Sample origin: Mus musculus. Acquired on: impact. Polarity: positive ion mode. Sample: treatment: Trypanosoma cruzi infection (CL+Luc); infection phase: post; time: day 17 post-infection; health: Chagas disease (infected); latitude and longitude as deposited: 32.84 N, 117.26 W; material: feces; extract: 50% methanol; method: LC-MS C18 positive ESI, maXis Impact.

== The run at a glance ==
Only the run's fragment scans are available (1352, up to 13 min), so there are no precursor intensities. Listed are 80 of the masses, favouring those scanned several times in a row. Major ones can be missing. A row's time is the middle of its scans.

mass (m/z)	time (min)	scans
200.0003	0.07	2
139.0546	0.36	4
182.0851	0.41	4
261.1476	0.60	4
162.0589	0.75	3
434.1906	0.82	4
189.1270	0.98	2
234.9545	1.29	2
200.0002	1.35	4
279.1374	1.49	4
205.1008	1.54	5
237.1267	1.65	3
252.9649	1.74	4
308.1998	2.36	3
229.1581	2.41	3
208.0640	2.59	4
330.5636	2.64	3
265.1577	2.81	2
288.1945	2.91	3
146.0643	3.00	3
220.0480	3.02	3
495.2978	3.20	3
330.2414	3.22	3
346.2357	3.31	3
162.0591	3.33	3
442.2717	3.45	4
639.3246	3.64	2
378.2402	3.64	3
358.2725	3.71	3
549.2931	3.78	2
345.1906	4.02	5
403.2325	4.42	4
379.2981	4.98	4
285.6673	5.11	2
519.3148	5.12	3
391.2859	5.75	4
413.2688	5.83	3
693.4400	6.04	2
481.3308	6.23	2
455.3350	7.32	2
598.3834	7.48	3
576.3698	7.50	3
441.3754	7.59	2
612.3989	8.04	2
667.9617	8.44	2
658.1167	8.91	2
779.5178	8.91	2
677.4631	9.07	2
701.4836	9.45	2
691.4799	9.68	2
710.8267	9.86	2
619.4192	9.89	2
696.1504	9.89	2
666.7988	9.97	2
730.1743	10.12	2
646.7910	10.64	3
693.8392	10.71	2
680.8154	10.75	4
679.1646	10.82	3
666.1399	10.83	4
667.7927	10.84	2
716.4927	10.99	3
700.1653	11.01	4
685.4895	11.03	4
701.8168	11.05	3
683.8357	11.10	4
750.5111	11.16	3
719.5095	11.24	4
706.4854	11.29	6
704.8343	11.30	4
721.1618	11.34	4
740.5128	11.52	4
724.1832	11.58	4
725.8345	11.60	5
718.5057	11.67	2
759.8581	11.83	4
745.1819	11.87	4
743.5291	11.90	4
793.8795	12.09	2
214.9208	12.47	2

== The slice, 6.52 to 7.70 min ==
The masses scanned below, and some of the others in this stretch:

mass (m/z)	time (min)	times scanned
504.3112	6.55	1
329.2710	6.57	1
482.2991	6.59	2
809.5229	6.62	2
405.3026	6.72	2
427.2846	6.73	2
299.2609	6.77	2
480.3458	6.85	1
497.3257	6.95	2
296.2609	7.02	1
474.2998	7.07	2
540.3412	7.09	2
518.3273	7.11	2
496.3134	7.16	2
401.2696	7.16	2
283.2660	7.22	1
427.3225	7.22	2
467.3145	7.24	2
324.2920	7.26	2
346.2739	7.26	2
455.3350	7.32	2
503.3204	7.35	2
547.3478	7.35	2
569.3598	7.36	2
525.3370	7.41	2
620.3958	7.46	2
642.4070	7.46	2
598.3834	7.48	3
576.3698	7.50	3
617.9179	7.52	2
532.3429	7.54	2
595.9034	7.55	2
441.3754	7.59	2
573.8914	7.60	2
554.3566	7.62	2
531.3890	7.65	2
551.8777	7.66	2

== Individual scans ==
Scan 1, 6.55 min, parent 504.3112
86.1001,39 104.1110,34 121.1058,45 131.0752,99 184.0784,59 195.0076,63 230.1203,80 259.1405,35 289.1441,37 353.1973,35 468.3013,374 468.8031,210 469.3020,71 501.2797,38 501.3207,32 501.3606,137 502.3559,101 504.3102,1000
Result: Best ion formula, uncertain: C25H47NO7P+. Possibly formed in the source.

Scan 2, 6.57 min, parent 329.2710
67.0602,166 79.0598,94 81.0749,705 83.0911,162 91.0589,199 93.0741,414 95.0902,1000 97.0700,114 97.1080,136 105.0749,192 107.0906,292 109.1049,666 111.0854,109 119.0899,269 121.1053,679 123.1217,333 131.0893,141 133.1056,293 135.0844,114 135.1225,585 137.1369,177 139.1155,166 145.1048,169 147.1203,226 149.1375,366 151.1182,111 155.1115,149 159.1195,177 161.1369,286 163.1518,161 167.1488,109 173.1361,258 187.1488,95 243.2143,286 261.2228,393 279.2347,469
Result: Composition C19H37O4+; not identified further. Some main peaks are unassigned, so the spectrum may be mixed.

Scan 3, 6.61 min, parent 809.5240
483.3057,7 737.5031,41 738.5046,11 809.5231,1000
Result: C39H78NaO15+; most likely C39H78O15 as [M+Na]+. No structure assigned. Another ion of the same compound would help confirm this. (p = 0.71)

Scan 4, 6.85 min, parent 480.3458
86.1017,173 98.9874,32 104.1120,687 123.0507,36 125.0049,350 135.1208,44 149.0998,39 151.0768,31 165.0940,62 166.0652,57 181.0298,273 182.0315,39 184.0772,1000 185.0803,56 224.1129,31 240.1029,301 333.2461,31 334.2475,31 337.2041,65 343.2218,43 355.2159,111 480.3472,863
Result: C24H51NO6P+; most likely C24H50NO6P as [M+H]+. No structure assigned.

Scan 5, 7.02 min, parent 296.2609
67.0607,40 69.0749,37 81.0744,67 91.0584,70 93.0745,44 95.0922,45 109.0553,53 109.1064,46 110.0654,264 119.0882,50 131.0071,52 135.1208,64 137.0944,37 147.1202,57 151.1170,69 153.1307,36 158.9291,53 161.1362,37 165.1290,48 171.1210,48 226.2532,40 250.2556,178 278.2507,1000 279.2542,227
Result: Best ion formula, uncertain: C18H34NO2+. (p = 0.78).
Assigned peaks: m/z 165.1290 C11H17O+; m/z 226.2532 C15H32N+; m/z 250.2556 C17H32N+; m/z 278.2507 C18H32NO+

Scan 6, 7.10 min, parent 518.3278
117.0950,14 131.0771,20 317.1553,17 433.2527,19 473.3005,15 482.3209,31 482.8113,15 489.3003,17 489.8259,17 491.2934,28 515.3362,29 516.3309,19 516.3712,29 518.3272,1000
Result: Best ion formula, uncertain: C26H49NO7P+. This scan alone may not settle the call.

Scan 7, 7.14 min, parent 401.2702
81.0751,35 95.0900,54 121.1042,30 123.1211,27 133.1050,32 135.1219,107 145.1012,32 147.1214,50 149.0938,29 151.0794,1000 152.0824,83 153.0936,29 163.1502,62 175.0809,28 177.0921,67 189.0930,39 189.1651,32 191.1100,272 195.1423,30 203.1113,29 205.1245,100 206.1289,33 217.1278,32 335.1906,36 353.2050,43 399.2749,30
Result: Best ion formula, uncertain: C25H37O4+. This scan alone may not settle the call. Some main peaks are unassigned, so the spectrum may be mixed.

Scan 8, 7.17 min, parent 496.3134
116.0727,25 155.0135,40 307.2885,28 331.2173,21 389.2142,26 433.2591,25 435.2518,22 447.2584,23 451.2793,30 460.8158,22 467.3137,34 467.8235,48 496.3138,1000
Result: Best ion formula, uncertain: C24H48O8P+. The selected precursor is its M+1 isotope peak.

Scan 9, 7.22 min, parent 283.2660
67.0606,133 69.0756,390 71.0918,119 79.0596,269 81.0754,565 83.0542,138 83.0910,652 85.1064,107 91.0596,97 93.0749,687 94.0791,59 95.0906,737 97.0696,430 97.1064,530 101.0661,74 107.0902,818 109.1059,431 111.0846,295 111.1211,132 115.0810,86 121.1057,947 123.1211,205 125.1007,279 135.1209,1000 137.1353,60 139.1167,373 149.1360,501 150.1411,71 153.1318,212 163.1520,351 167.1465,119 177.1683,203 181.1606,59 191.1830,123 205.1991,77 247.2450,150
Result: Best ion formula, uncertain: C18H35O2+. This scan alone may not settle the call. Some main peaks are unassigned, so the spectrum may be mixed.

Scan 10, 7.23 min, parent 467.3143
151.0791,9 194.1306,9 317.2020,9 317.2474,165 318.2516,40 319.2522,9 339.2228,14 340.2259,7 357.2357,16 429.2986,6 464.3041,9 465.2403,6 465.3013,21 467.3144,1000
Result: Best ion formula, uncertain: C28H44NaO4+. This scan alone may not settle the call. (p = 0.79)

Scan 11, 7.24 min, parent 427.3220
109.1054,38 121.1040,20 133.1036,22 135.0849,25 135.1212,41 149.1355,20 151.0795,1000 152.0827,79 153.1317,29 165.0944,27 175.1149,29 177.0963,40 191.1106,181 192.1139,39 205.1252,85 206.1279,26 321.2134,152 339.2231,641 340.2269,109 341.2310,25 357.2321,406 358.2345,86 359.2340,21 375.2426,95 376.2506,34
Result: C28H43O3+; most likely C28H42O3 as [M+H]+. No structure assigned. Some main peaks are unassigned, so the spectrum may be mixed.

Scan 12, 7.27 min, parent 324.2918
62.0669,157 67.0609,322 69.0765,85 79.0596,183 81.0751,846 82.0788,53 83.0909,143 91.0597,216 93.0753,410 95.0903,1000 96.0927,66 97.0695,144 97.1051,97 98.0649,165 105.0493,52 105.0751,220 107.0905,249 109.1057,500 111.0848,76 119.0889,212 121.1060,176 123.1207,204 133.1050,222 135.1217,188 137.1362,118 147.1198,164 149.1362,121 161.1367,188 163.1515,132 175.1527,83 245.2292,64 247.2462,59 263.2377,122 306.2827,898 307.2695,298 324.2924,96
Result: Best ion formula, uncertain: C20H38NO2+. This scan alone may not settle the call. Some main peaks are unassigned, so the spectrum may be mixed.

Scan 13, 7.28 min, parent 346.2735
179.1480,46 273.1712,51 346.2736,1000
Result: Best ion formula, uncertain: C22H36NO2+. This scan alone may not settle the call.

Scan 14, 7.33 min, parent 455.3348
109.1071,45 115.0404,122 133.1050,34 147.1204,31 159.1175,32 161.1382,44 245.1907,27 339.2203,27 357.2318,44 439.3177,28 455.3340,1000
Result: Best ion formula, uncertain: C24H48NaO6+. This scan alone may not settle the call.

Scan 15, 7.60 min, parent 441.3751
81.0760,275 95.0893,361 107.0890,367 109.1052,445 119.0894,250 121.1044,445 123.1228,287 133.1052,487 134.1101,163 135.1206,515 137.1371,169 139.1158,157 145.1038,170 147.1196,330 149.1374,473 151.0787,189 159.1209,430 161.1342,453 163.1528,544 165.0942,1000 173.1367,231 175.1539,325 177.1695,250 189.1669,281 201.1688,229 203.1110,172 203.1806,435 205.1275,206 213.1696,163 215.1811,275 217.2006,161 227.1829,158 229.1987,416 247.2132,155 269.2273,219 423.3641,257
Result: Composition C30H49O2+; not identified further. Some main peaks are unassigned, so the spectrum may be mixed.

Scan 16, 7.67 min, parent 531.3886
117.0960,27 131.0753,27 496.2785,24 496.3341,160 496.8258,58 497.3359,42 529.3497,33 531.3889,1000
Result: Best ion formula, uncertain: C27H56NaO8+. Another ion of the same compound would help confirm this.

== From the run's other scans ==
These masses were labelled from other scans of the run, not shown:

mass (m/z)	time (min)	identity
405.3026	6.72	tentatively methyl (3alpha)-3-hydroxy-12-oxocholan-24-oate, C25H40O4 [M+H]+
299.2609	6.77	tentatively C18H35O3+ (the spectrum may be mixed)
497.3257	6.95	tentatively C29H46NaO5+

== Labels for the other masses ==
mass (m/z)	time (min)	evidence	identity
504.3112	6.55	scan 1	tentatively C25H47NO7P+
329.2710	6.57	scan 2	probably C19H37O4+ (the spectrum may be mixed)
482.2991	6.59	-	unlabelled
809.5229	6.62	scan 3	probably C39H78O15 [M+Na]+
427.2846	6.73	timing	probably [M+Na]+ of the molecule that gives 405.3026 (C25H40O4)
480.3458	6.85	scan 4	probably C24H50NO6P [M+H]+
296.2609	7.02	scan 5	tentatively C18H34NO2+
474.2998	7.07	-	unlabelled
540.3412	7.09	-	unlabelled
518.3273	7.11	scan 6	tentatively C26H49NO7P+
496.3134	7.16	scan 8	perhaps an isotope peak of C24H48O8P+
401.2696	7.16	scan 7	tentatively C25H37O4+ (the spectrum may be mixed)
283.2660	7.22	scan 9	tentatively C18H35O2+ (the spectrum may be mixed)
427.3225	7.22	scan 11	probably C28H42O3 [M+H]+ (the spectrum may be mixed)
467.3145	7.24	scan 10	tentatively C28H44NaO4+
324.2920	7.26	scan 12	tentatively C20H38NO2+ (the spectrum may be mixed)
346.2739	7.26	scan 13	tentatively C22H36NO2+
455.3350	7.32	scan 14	tentatively C24H48NaO6+
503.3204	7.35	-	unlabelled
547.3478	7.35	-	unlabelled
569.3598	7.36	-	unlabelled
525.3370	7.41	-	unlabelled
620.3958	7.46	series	probably a PEG-type polymer or detergent, in a series 44.026 Da apart in neutral mass
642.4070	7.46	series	probably a PEG-type polymer or detergent, in a series 44.026 Da apart in neutral mass
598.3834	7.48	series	probably a PEG-type polymer or detergent, in a series 44.026 Da apart in neutral mass
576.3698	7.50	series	probably a PEG-type polymer or detergent, in a series 44.026 Da apart in neutral mass
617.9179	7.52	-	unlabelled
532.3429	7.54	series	probably a PEG-type polymer or detergent, in a series 44.026 Da apart in neutral mass
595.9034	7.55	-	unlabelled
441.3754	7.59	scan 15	probably C30H49O2+ (the spectrum may be mixed)
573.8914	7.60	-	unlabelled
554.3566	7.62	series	probably a PEG-type polymer or detergent, in a series 44.026 Da apart in neutral mass
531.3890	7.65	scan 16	tentatively C27H56NaO8+
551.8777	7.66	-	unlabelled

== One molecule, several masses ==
- At 6.72 min, 2 masses probably come from one molecule, tentatively methyl (3alpha)-3-hydroxy-12-oxocholan-24-oate (C25H40O4): 405.3026 [M+H]+ and 427.2846 [M+Na]+.